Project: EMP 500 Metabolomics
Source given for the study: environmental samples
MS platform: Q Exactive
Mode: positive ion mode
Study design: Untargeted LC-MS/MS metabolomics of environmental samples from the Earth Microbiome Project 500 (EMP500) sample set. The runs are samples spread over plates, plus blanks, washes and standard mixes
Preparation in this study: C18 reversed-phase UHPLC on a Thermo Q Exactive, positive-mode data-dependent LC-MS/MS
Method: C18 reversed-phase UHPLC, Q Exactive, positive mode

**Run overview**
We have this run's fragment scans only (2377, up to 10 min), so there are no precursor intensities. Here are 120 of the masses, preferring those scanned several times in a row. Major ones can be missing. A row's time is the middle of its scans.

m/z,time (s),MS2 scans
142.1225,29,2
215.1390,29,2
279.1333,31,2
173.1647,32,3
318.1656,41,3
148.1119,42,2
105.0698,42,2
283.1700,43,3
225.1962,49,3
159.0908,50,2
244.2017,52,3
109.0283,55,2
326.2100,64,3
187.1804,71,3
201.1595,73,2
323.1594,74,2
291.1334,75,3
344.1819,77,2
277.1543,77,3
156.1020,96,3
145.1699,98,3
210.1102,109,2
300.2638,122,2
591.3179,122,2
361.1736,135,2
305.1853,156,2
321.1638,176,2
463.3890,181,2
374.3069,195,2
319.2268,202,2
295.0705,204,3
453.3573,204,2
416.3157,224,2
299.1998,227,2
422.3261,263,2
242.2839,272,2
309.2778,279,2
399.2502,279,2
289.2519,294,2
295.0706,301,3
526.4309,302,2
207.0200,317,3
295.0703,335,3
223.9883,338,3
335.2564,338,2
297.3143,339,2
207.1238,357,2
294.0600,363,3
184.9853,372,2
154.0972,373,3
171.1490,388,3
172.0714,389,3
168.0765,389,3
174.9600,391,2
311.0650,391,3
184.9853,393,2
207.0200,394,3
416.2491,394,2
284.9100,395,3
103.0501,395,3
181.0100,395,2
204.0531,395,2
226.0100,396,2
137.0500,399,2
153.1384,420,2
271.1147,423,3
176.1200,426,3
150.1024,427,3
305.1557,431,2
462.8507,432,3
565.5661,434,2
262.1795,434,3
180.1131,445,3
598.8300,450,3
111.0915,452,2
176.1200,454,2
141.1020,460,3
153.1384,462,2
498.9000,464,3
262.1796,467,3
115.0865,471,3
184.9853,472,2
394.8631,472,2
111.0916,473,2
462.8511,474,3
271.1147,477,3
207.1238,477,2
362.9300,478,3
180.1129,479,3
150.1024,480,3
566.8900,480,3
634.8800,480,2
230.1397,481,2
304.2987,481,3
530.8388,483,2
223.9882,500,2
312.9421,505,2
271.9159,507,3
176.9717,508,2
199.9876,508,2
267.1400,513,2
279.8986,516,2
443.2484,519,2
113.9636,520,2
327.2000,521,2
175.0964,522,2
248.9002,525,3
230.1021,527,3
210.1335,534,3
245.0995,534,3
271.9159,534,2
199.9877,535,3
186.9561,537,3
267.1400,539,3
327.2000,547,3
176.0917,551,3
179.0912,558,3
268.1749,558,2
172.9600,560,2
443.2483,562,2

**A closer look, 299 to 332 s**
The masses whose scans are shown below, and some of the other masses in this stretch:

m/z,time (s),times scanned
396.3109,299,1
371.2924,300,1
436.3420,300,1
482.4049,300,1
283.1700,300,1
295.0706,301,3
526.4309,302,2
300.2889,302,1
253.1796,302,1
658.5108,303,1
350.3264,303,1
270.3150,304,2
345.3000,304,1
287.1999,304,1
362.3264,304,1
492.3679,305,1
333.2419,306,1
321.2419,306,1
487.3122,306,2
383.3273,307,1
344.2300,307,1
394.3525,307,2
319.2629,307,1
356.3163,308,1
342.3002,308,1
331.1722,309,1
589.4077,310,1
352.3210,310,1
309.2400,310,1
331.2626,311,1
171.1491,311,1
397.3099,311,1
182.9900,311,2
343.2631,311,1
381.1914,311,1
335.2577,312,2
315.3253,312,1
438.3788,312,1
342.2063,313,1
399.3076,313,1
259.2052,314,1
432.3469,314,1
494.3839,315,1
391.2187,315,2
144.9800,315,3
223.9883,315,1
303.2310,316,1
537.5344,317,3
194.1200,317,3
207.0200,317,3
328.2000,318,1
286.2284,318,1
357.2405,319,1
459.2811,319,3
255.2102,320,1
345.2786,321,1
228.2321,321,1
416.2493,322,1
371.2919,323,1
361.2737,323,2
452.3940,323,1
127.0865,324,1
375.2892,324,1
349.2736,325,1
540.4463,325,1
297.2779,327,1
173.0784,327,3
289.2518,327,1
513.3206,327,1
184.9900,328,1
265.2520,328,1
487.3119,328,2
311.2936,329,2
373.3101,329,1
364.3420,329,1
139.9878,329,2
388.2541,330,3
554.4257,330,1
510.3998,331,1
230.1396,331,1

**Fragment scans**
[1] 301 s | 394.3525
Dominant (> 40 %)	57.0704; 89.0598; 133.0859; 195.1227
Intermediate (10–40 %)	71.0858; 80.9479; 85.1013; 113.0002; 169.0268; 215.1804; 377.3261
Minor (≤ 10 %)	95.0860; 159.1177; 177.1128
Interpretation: C21H48NO5+; most likely C21H44O5 as [M+NH4]+. No structure assigned. Likely class: Organooxygen compounds.
Peak formulas, by exact mass:
- m/z 57.0704 C4H9+
- m/z 71.0858 C5H11+
- m/z 85.1013 C6H13+
- m/z 95.0860 C7H11+
- m/z 159.1177 C12H15+
- m/z 195.1227 C8H19O5+ (loss of C13H29N)
- m/z 215.1804 C16H23+
- m/z 377.3261 C21H45O5+ (loss of NH3)

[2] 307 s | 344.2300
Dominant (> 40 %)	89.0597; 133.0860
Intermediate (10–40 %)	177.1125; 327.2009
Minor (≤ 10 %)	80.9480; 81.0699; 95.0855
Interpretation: heptaethylene glycol, OCCOCCOCCOCCOCCOCCOCCO; C14H30O8, [M+NH4]+. No standard was run. Likely class: Organooxygen compounds.
Peak formulas, by exact mass:
- m/z 81.0699 C6H9+
- m/z 89.0597 C4H9O2+ (*CCOCCO)
- m/z 95.0855 C7H11+
- m/z 133.0860 C6H13O3+ (*CCOCCOCCO)
- m/z 177.1125 C8H17O4+ (*CCOCCOCCOCCO)
- m/z 327.2009 C14H31O8+ (loss of NH3)
Structure candidates for C14H30O8 [M+NH4]+, most likely first:
- heptaethylene glycol, OCCOCCOCCOCCOCCOCCOCCO: 0.93
- something else: 0.07

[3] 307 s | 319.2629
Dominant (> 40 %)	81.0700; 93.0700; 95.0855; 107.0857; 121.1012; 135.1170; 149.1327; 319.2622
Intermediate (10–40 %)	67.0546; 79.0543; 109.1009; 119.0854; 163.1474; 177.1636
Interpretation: Composition C21H35O2+; not identified further.
Peak formulas, by exact mass:
- m/z 67.0546 C5H7+
- m/z 79.0543 C6H7+
- m/z 81.0700 C6H9+
- m/z 93.0700 C7H9+
- m/z 95.0855 C7H11+
- m/z 107.0857 C8H11+
- m/z 109.1009 C8H13+
- m/z 119.0854 C9H11+
- m/z 121.1012 C9H13+ (loss of C12H22O2)
- m/z 135.1170 C10H15+ (loss of C11H20O2)
- m/z 149.1327 C11H17+ (loss of C10H18O2)
- m/z 163.1474 C12H19+ (loss of C9H16O2)
- m/z 177.1636 C13H21+ (loss of C8H14O2)
- m/z 319.2622 precursor

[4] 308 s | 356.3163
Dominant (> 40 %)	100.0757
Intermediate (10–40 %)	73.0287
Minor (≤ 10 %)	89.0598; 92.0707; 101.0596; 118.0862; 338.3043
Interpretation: C21H42NO3+; most likely C21H41NO3 as [M+H]+. No structure assigned.
Peak formulas, by exact mass:
- m/z 73.0287 C3H5O2+
- m/z 92.0707 C3H10NO2+
- m/z 100.0757 C5H10NO+
- m/z 101.0596 C5H9O2+
- m/z 118.0862 C5H12NO2+
- m/z 338.3043 C21H40NO2+ (loss of H2O)

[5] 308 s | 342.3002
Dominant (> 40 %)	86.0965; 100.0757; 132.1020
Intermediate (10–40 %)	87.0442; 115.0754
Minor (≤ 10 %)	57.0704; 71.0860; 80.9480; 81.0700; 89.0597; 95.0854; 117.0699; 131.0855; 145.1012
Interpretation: [M+H]+ of C20H39NO3. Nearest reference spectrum Leu-C14:0, CCCCCCCCCCCCCC(=O)NC(CC(C)C)C(=O)O; the fit is partial, so an isomer is as likely. Chain, branch and double-bond positions are not determined.
Peak formulas, by exact mass:
- m/z 57.0704 C4H9+
- m/z 71.0860 C5H11+
- m/z 81.0700 C6H9+
- m/z 86.0965 C5H12N+
- m/z 87.0442 C4H7O2+
- m/z 95.0854 C7H11+
- m/z 117.0699 C9H9+
- m/z 131.0855 C10H11+
- m/z 132.1020 C6H14NO2+
- m/z 145.1012 C11H13+

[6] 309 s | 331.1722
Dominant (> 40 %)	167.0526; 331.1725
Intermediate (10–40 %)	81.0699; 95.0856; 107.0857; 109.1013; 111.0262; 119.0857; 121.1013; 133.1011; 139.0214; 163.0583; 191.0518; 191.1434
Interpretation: Ion formula probably C20H27O2S+.
Peak formulas, by exact mass:
- m/z 81.0699 C6H9+
- m/z 95.0856 C7H11+
- m/z 107.0857 C8H11+
- m/z 109.1013 C8H13+
- m/z 111.0262 C6H7S+
- m/z 119.0857 C9H11+
- m/z 121.1013 C9H13+
- m/z 133.1011 C10H13+ (loss of C10H14O2S)
- m/z 139.0214 C7H7OS+ (loss of C13H20O)
- m/z 163.0583 C10H11S+ (loss of C10H16O2)
- m/z 167.0526 C9H11OS+ (loss of C11H16O)
- m/z 191.0518 C11H11OS+ (loss of C9H16O)
- m/z 191.1434 C13H19O+ (loss of C7H8OS)
- m/z 331.1725 precursor

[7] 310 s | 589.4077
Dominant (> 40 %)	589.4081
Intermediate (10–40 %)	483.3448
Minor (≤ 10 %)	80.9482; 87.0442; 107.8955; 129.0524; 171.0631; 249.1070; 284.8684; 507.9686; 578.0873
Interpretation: Ranked ion formulas (unconfirmed): C33H58NaO7+, score 0.16. By mass alone: 87.0442 C4H7O2+.

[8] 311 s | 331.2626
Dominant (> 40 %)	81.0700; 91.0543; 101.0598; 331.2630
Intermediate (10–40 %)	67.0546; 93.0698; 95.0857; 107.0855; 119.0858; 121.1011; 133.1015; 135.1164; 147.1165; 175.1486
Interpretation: Composition C22H35O2+; not identified further.
Peak formulas, by exact mass:
- m/z 67.0546 C5H7+
- m/z 81.0700 C6H9+
- m/z 91.0543 C7H7+
- m/z 93.0698 C7H9+
- m/z 95.0857 C7H11+
- m/z 101.0598 C5H9O2+
- m/z 107.0855 C8H11+
- m/z 119.0858 C9H11+
- m/z 121.1011 C9H13+
- m/z 133.1015 C10H13+ (loss of C12H22O2)
- m/z 135.1164 C10H15+ (loss of C12H20O2)
- m/z 147.1165 C11H15+ (loss of C11H20O2)
- m/z 175.1486 C13H19+ (loss of C9H16O2)
- m/z 331.2630 precursor

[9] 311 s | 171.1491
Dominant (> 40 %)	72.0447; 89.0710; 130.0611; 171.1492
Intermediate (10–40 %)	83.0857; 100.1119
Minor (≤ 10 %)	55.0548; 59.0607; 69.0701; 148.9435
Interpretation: C9H19N2O+; most likely C9H18N2O as [M+H]+. No structure assigned.
Peak formulas, by exact mass:
- m/z 55.0548 C4H7+ (loss of C5H12N2O)
- m/z 59.0607 C2H7N2+ (loss of C7H12O)
- m/z 69.0701 C5H9+ (loss of C4H10N2O)
- m/z 72.0447 C3H6NO+ (loss of C6H13N)
- m/z 83.0857 C6H11+ (loss of C3H8N2O)
- m/z 89.0710 C3H9N2O+ (loss of C6H10)
- m/z 100.1119 C6H14N+ (loss of C3H5NO)
- m/z 171.1492 precursor

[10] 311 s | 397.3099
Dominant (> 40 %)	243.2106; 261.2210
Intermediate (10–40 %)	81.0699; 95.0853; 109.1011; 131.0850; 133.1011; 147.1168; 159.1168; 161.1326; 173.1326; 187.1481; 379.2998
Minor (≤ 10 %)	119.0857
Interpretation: Composition C27H41O2+; not identified further.
Peak formulas, by exact mass:
- m/z 81.0699 C6H9+
- m/z 95.0853 C7H11+
- m/z 109.1011 C8H13+
- m/z 119.0857 C9H11+
- m/z 131.0850 C10H11+
- m/z 133.1011 C10H13+
- m/z 147.1168 C11H15+
- m/z 159.1168 C12H15+
- m/z 161.1326 C12H17+
- m/z 173.1326 C13H17+
- m/z 187.1481 C14H19+
- m/z 243.2106 C18H27+ (loss of C9H14O2)
- m/z 261.2210 C18H29O+ (loss of C9H12O)
- m/z 379.2998 C27H39O+ (loss of H2O)
Structure candidates, most likely first:
- Calcitetrol, C=C1C(=CC=C2CCCC3(C)C2CCC3C(C)CCC(O)C(C)(C)O)CC(O)CC1O as [M+H-2H2O]+: 0.11
- 3-phenylpropyl (9Z,12Z,15Z)-octadeca-9,12,15-trienoate, CCC=CCC=CCC=CCCCCCCCC(=O)OCCCc1ccccc1 as [M+H]+: 0.05
- 16-Dehydroepicalcitriol, C=C1C(=CC=C2CCCC3(C)C(C(C)CCCC(C)(C)O)=CCC23)CC(O)CC1O as [M+H-H2O]+: 0.05
- something else: 0.79

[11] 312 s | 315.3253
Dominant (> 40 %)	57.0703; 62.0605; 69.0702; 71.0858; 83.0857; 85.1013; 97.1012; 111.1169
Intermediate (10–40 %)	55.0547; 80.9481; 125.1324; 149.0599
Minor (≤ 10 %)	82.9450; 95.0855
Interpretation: Ion formula probably C20H43O2+.
Peak formulas, by exact mass:
- m/z 55.0547 C4H7+
- m/z 57.0703 C4H9+
- m/z 69.0702 C5H9+
- m/z 71.0858 C5H11+
- m/z 83.0857 C6H11+
- m/z 85.1013 C6H13+
- m/z 95.0855 C7H11+
- m/z 97.1012 C7H13+
- m/z 111.1169 C8H15+
- m/z 125.1324 C9H17+

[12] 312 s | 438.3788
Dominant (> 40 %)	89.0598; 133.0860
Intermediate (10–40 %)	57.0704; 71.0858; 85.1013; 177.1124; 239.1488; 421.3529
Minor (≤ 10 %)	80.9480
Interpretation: C23H52NO6+; most likely C23H48O6 as [M+NH4]+. No structure assigned.
Peak formulas, by exact mass:
- m/z 57.0704 C4H9+
- m/z 71.0858 C5H11+
- m/z 85.1013 C6H13+
- m/z 239.1488 C10H23O6+ (loss of C13H29N)
- m/z 421.3529 C23H49O6+ (loss of NH3)

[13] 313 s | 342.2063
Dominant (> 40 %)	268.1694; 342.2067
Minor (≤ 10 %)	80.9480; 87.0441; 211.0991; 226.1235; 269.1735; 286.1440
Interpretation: Ion formula probably C21H28NO3+.
Peak formulas, by exact mass:
- m/z 87.0441 C4H7O2+
- m/z 226.1235 C15H16NO+ (loss of C6H12O2)
- m/z 268.1694 C18H22NO+ (loss of C3H6O2)
- m/z 286.1440 C17H20NO3+ (loss of C4H8)
- m/z 342.2067 precursor

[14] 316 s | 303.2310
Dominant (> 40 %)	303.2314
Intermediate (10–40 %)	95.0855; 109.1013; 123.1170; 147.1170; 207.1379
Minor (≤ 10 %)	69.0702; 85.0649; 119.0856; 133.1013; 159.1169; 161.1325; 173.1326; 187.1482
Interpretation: Composition C20H31O2+; not identified further.
Peak formulas, by exact mass:
- m/z 69.0702 C5H9+
- m/z 85.0649 C5H9O+
- m/z 95.0855 C7H11+
- m/z 109.1013 C8H13+ (loss of C12H18O2)
- m/z 119.0856 C9H11+ (loss of C11H20O2)
- m/z 123.1170 C9H15+ (loss of C11H16O2)
- m/z 133.1013 C10H13+ (loss of C10H18O2)
- m/z 147.1170 C11H15+ (loss of C9H16O2)
- m/z 159.1169 C12H15+ (loss of C8H16O2)
- m/z 161.1325 C12H17+ (loss of C8H14O2)
- m/z 173.1326 C13H17+ (loss of C7H14O2)
- m/z 187.1482 C14H19+ (loss of C6H12O2)
- m/z 207.1379 C13H19O2+ (loss of C7H12)
- m/z 303.2314 precursor

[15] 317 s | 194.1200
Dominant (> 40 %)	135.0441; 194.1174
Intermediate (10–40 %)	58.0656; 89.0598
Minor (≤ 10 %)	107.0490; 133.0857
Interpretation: C11H16NO2+; most likely C11H15NO2 as [M+H]+. No structure assigned.
Peak formulas, by exact mass:
- m/z 58.0656 C3H8N+ (loss of C8H8O2)
- m/z 107.0490 C7H7O+ (loss of C4H9NO)
- m/z 135.0441 C8H7O2+ (loss of C3H9N)
- m/z 194.1174 precursor
Structure candidates for C11H15NO2 [M+H]+, most likely first:
- Butyl 4-aminobenzoate, CCCCOC(=O)c1ccc(N)cc1: 0.20
- pentyl pyridine-4-carboxylate, CCCCCOC(=O)c1ccncc1: 0.04
- something else: 0.76

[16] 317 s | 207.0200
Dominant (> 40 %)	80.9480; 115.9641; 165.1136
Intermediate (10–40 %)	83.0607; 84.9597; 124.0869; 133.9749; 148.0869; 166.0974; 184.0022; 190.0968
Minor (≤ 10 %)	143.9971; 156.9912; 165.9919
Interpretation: Unknown.

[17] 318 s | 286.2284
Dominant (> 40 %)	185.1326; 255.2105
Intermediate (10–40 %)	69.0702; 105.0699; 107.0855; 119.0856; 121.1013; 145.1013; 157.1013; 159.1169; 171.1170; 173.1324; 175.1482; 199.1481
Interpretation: By mass alone: 173.1324 C13H17+, 171.1170 C13H15+, 159.1169 C12H15+, 157.1013 C12H13+, 145.1013 C11H13+, 121.1013 C9H13+, 119.0856 C9H11+, 107.0855 C8H11+, 105.0699 C8H9+, 69.0702 C5H9+.

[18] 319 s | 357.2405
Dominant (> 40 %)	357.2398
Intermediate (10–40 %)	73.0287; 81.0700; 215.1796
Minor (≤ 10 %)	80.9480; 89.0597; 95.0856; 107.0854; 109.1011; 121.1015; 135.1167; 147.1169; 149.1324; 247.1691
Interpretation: By mass alone: 149.1324 C11H17+, 147.1169 C11H15+, 135.1167 C10H15+, 121.1015 C9H13+, 109.1011 C8H13+, 107.0854 C8H11+, 95.0856 C7H11+, 89.0597 C4H9O2+, 81.0700 C6H9+, 73.0287 C3H5O2+.

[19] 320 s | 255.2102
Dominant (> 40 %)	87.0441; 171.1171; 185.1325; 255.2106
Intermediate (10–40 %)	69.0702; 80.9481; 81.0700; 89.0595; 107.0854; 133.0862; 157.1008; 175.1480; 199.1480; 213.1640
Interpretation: Composition C19H27+; not identified further.
Peak formulas, by exact mass:
- m/z 69.0702 C5H9+ (loss of C14H18)
- m/z 81.0700 C6H9+ (loss of C13H18)
- m/z 107.0854 C8H11+ (loss of C11H16)
- m/z 157.1008 C12H13+ (loss of C7H14)
- m/z 171.1171 C13H15+ (loss of C6H12)
- m/z 175.1480 C13H19+ (loss of C6H8)
- m/z 185.1325 C14H17+ (loss of C5H10)
- m/z 199.1480 C15H19+ (loss of C4H8)
- m/z 213.1640 C16H21+ (loss of C3H6)
- m/z 255.2106 precursor

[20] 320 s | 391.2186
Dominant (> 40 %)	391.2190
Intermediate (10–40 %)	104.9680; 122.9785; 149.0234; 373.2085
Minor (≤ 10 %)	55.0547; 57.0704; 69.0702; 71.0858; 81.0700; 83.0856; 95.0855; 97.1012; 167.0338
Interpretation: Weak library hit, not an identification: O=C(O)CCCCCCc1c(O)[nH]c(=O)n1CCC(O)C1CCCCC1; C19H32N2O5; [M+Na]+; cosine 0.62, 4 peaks. Neutral losses: H2O to 373.2085. By mass alone: 97.1012 C7H13+, 95.0855 C7H11+, 83.0856 C6H11+, 81.0700 C6H9+, 71.0858 C5H11+, 69.0702 C5H9+, 57.0704 C4H9+, 55.0547 C4H7+.

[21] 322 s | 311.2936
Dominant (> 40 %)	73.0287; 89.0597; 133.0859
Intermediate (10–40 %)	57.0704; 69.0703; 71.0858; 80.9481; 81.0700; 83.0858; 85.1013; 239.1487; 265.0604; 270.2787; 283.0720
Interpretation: C20H39O2+; most likely C20H38O2 as [M+H]+. No structure assigned. A better scan would help confirm this.
Peak formulas, by exact mass:
- m/z 57.0704 C4H9+
- m/z 69.0703 C5H9+
- m/z 71.0858 C5H11+
- m/z 73.0287 C3H5O2+
- m/z 81.0700 C6H9+
- m/z 83.0858 C6H11+
- m/z 85.1013 C6H13+
Structure candidates for C20H38O2 [M+H]+, most likely first:
- oleyl acetate, CCCCCCCCC=CCCCCCCCCOC(C)=O: 0.15
- 2-[(9Z,12Z)-octadeca-9,12-dienoxy]ethanol, CCCCCC=CCC=CCCCCCCCCOCCO: 0.08
- 13E-Octadecenyl acetate, CCCCC=CCCCCCCCCCCCCOC(C)=O: 0.04
- something else: 0.73

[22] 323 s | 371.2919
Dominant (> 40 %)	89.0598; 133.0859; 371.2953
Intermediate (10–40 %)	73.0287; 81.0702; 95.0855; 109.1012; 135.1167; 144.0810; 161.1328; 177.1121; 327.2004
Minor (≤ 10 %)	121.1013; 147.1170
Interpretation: Tentatively Methyl Deoxycholate, COC(=O)CCC(C)C1CCC2C3CCC4CC(O)CCC4(C)C3CC(O)C12C or a related isomer (C25H42O4, [M+H-2H2O]+). Likely class: Steroids and steroid derivatives.
Peak formulas, by exact mass:
- m/z 73.0287 C3H5O2+
- m/z 81.0702 C6H9+
- m/z 95.0855 C7H11+
- m/z 109.1012 C8H13+
- m/z 121.1013 C9H13+
- m/z 135.1167 C10H15+
- m/z 147.1170 C11H15+
- m/z 161.1328 C12H17+
- m/z 371.2953 precursor
Structure candidates for C25H42O4 [M+H-2H2O]+, most likely first:
- Methyl Deoxycholate, COC(=O)CCC(C)C1CCC2C3CCC4CC(O)CCC4(C)C3CC(O)C12C: 0.23
- COC(=O)CCC(C)C1CCC2C3C(O)CC4CC(O)CCC4(C)C3CCC12C: 0.04
- something else: 0.73

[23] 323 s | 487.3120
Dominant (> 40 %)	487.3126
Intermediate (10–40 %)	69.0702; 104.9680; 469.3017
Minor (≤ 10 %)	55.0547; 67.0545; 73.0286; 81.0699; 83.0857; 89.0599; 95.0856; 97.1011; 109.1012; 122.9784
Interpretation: Neutral losses: H2O to 469.3017. By mass alone: 109.1012 C8H13+, 97.1011 C7H13+, 95.0856 C7H11+, 89.0599 C4H9O2+, 83.0857 C6H11+, 81.0699 C6H9+, 73.0286 C3H5O2+, 69.0702 C5H9+, 67.0545 C5H7+, 55.0547 C4H7+.

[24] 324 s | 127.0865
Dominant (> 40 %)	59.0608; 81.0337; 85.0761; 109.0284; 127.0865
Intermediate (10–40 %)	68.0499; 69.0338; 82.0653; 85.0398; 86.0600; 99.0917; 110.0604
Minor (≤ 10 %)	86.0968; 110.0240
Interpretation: C6H11N2O+; most likely C6H10N2O as [M+H]+. No structure assigned.
Peak formulas, by exact mass:
- m/z 59.0608 C2H7N2+ (loss of C4H4O)
- m/z 68.0499 C4H6N+ (loss of C2H5NO)
- m/z 69.0338 C4H5O+ (loss of C2H6N2)
- m/z 81.0337 C5H5O+ (loss of CH6N2)
- m/z 82.0653 C5H8N+ (loss of CH3NO)
- m/z 85.0398 C3H5N2O+ (loss of C3H6)
- m/z 85.0761 C4H9N2+ (loss of C2H2O)
- m/z 86.0600 C4H8NO+ (loss of C2H3N)
- m/z 99.0917 C5H11N2+ (loss of CO)
- m/z 110.0604 C6H8NO+ (loss of NH3)
- m/z 127.0865 precursor
Structure candidates for C6H10N2O [M+H]+, most likely first:
- 2,4-dimethyl-4,5-dihydro-1H-pyrimidin-6-one, CC1=NC(C)CC(=O)N1: 0.51
- 2,5-dimethyl-4,5-dihydro-1H-pyrimidin-6-one, CC1=NCC(C)C(=O)N1: 0.12
- 2-methyl-1,4,5,6-tetrahydro-1,3-diazepin-7-one, CC1=NCCCC(=O)N1: 0.05
- something else: 0.32

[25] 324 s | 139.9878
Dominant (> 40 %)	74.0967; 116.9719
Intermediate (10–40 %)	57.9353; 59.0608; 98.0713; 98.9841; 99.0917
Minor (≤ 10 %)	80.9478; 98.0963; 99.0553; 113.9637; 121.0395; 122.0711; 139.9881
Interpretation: Reads as inorganic or metal-containing ion. A better scan would help confirm this.

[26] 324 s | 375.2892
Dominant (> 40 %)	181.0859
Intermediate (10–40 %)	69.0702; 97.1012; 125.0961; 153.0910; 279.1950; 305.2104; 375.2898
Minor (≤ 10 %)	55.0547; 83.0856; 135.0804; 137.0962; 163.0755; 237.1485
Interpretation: Composition C24H39O3+; not identified further.
Peak formulas, by exact mass:
- m/z 55.0547 C4H7+
- m/z 69.0702 C5H9+
- m/z 83.0856 C6H11+
- m/z 97.1012 C7H13+
- m/z 125.0961 C8H13O+
- m/z 135.0804 C9H11O+
- m/z 137.0962 C9H13O+
- m/z 153.0910 C9H13O2+
- m/z 163.0755 C10H11O2+
- m/z 181.0859 C10H13O3+ (loss of C14H26)
- m/z 237.1485 C14H21O3+ (loss of C10H18)
- m/z 279.1950 C17H27O3+ (loss of C7H12)
- m/z 305.2104 C19H29O3+ (loss of C5H10)
- m/z 375.2898 precursor

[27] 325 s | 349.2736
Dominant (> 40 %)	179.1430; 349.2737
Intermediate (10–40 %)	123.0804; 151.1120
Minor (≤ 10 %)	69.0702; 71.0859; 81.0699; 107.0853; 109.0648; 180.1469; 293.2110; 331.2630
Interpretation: Tentatively 12,15-Epoxy-13,14-dimethyleicosa-10,12,14-trienoic acid, CCCCCc1oc(C=CCCCCCCCCC(=O)O)c(C)c1C or a related isomer (C22H36O3, [M+H]+).
Peak formulas, by exact mass:
- m/z 69.0702 C5H9+
- m/z 71.0859 C5H11+
- m/z 81.0699 C6H9+
- m/z 107.0853 C8H11+
- m/z 109.0648 C7H9O+
- m/z 123.0804 C8H11O+
- m/z 151.1120 C10H15O+ (loss of C12H22O2)
- m/z 179.1430 C12H19O+ (loss of C10H18O2)
- m/z 293.2110 C18H29O3+ (loss of C4H8)
- m/z 331.2630 C22H35O2+ (loss of H2O)
- m/z 349.2737 precursor

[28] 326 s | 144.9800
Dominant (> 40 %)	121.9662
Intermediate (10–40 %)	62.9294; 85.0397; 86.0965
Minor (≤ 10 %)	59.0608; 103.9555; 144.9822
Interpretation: Reads as inorganic or metal-containing ion. A better scan would help confirm this.

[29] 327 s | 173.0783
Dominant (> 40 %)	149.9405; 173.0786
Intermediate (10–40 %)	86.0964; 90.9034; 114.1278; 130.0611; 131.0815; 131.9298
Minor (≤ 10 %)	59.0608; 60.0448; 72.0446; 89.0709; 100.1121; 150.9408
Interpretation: By mass alone: 131.0815 C5H11N2O2+.

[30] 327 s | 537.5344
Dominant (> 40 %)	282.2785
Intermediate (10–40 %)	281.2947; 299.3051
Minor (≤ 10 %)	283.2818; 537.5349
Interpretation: Tentatively N-[2-(hexadecanoylamino)ethyl]hexadecanamide, CCCCCCCCCCCCCCCC(=O)NCCNC(=O)CCCCCCCCCCCCCCC or a related isomer (C34H68N2O2, [M+H]+).
Peak formulas, by exact mass:
- m/z 281.2947 C18H37N2+
- m/z 282.2785 C18H36NO+
- m/z 299.3051 C18H39N2O+
- m/z 537.5349 precursor

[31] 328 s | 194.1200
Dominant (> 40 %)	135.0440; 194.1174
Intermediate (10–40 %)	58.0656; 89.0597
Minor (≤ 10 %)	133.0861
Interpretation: C11H16NO2+; most likely C11H15NO2 as [M+H]+. No structure assigned.
Peak formulas, by exact mass:
- m/z 58.0656 C3H8N+ (loss of C8H8O2)
- m/z 135.0440 C8H7O2+ (loss of C3H9N)
- m/z 194.1174 precursor
Structure candidates for C11H15NO2 [M+H]+, most likely first:
- Butyl 4-aminobenzoate, CCCCOC(=O)c1ccc(N)cc1: 0.20
- pentyl pyridine-4-carboxylate, CCCCCOC(=O)c1ccncc1: 0.04
- something else: 0.76

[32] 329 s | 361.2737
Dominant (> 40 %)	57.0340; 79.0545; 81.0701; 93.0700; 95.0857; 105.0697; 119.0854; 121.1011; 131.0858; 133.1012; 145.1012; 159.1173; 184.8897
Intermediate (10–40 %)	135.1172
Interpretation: Composition C23H37O3+; not identified further.
Peak formulas, by exact mass:
- m/z 57.0340 C3H5O+
- m/z 79.0545 C6H7+
- m/z 81.0701 C6H9+
- m/z 93.0700 C7H9+
- m/z 95.0857 C7H11+
- m/z 105.0697 C8H9+
- m/z 119.0854 C9H11+
- m/z 121.1011 C9H13+
- m/z 131.0858 C10H11+
- m/z 133.1012 C10H13+
- m/z 135.1172 C10H15+
- m/z 145.1012 C11H13+
- m/z 159.1173 C12H15+

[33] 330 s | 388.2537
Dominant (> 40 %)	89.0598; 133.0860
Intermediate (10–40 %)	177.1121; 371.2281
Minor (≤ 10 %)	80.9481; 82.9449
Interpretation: Likely Octaethylene glycol, OCCOCCOCCOCCOCCOCCOCCOCCO (C16H34O9, [M+NH4]+).
Peak formulas, by exact mass:
- m/z 89.0598 C4H9O2+ (*CCOCCO)
- m/z 133.0860 C6H13O3+ (*CCOCCOCCO)
- m/z 177.1121 C8H17O4+ (*CCOCCOCCOCCO)
- m/z 371.2281 C16H35O9+ (loss of NH3)
Structure candidates for C16H34O9 [M+NH4]+, most likely first:
- Octaethylene glycol, OCCOCCOCCOCCOCCOCCOCCOCCO: 0.89
- something else: 0.11

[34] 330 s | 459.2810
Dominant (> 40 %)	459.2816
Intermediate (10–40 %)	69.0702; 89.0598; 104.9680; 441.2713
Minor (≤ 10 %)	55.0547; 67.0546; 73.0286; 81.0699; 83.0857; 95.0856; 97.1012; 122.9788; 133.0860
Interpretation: Tentatively decaethylene glycol, OCCOCCOCCOCCOCCOCCOCCOCCOCCOCCO (C20H42O11, [M+H]+). A better scan would help confirm this.
Peak formulas, by exact mass:
- m/z 55.0547 C4H7+
- m/z 67.0546 C5H7+
- m/z 69.0702 C5H9+
- m/z 73.0286 C3H5O2+
- m/z 81.0699 C6H9+
- m/z 83.0857 C6H11+
- m/z 89.0598 C4H9O2+
- m/z 95.0856 C7H11+
- m/z 97.1012 C7H13+
- m/z 133.0860 C6H13O3+
- m/z 441.2713 C20H41O10+ (loss of H2O)
- m/z 459.2816 precursor
Structure candidates for C20H42O11 [M+H]+, most likely first:
- decaethylene glycol, OCCOCCOCCOCCOCCOCCOCCOCCOCCOCCO: 0.69
- something else: 0.31

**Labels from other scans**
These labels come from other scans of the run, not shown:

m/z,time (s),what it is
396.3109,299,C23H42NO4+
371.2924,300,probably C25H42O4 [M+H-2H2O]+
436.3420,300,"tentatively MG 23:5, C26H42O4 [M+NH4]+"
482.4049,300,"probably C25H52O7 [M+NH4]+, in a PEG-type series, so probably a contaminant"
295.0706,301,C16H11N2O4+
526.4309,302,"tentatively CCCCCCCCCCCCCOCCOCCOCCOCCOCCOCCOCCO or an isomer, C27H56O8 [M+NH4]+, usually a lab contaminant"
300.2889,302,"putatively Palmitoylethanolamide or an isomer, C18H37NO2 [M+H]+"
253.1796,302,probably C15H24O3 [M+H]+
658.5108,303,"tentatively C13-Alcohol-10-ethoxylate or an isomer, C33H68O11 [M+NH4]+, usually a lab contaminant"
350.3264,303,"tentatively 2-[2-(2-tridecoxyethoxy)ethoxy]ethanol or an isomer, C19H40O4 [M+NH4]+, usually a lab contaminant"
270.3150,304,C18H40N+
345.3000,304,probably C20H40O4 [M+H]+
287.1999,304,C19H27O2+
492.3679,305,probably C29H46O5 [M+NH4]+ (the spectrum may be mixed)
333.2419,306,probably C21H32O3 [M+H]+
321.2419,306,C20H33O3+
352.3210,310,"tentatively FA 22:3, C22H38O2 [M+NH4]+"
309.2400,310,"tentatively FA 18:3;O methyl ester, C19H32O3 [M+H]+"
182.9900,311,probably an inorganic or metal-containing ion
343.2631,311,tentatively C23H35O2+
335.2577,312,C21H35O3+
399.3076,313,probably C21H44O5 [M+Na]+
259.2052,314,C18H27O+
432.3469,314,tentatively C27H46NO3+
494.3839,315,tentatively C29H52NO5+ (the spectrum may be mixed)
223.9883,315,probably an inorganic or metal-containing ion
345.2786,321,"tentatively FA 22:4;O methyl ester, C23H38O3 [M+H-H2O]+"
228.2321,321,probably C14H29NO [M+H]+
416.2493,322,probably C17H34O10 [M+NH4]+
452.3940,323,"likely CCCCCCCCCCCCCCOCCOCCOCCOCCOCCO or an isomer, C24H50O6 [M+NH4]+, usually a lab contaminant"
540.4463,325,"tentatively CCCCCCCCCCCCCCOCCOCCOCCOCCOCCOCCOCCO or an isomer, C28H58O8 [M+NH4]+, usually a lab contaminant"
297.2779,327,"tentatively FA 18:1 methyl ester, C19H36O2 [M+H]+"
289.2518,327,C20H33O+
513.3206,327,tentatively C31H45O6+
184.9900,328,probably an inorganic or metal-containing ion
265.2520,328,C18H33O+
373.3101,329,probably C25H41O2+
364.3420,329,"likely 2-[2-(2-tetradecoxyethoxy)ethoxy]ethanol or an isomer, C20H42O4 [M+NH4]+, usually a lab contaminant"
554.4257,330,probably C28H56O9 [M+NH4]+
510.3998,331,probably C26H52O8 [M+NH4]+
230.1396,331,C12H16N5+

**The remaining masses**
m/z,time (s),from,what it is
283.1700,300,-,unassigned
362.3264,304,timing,probably [M+NH4]+ of the molecule that gives 345.3000 (C20H40O4)
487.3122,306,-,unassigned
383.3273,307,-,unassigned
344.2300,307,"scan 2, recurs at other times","heptaethylene glycol, C14H30O8 [M+NH4]+, usually a lab contaminant (perhaps background, or a peak's tail)"
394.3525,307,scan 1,"probably C21H44O5 [M+NH4]+, in a PEG-type series, so probably a contaminant"
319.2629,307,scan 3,C21H35O2+
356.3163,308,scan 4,probably C21H41NO3 [M+H]+
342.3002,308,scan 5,"tentatively Leu-C14:0 or an isomer, C20H39NO3 [M+H]+"
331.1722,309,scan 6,tentatively C20H27O2S+
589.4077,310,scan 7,unassigned
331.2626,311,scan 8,C22H35O2+
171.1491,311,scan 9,probably C9H18N2O [M+H]+
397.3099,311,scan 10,C27H41O2+
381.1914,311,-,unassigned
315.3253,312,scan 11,tentatively C20H43O2+
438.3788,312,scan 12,"probably C23H48O6 [M+NH4]+, in a PEG-type series, so probably a contaminant"
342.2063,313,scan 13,tentatively C21H28NO3+
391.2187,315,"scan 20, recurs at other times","unassigned (perhaps background, or a peak's tail)"
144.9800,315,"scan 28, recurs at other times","probably an inorganic or metal-containing ion (perhaps background, or a peak's tail)"
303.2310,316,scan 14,C20H31O2+
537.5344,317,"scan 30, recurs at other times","tentatively N-[2-(hexadecanoylamino)ethyl]hexadecanamide or an isomer, C34H68N2O2 [M+H]+, usually a lab contaminant (perhaps background, or a peak's tail)"
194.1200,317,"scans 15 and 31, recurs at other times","probably C11H15NO2 [M+H]+ (perhaps background, or a peak's tail)"
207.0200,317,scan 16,unassigned
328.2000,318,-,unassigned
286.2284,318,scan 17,unassigned
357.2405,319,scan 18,unassigned
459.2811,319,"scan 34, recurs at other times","tentatively decaethylene glycol, C20H42O11 [M+H]+, usually a lab contaminant (perhaps background, or a peak's tail)"
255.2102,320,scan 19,C19H27+
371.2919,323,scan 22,"tentatively Methyl Deoxycholate or an isomer, C25H42O4 [M+H-2H2O]+"
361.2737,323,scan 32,C23H37O3+
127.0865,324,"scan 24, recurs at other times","probably C6H10N2O [M+H]+ (perhaps background, or a peak's tail)"
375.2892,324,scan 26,C24H39O3+
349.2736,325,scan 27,"tentatively 12,15-Epoxy-13,14-dimethyleicosa-10,12,14-trienoic acid or an isomer, C22H36O3 [M+H]+"
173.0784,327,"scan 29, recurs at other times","unassigned (perhaps background, or a peak's tail)"
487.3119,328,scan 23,unassigned
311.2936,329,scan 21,probably C20H38O2 [M+H]+
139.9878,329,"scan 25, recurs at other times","probably an inorganic or metal-containing ion (perhaps background, or a peak's tail)"
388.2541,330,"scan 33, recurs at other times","likely Octaethylene glycol, C16H34O9 [M+NH4]+, usually a lab contaminant (perhaps background, or a peak's tail)"

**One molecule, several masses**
- At 304 s, 2 masses probably come from one molecule, C20H40O4: 345.3000 [M+H]+ and 362.3264 [M+NH4]+.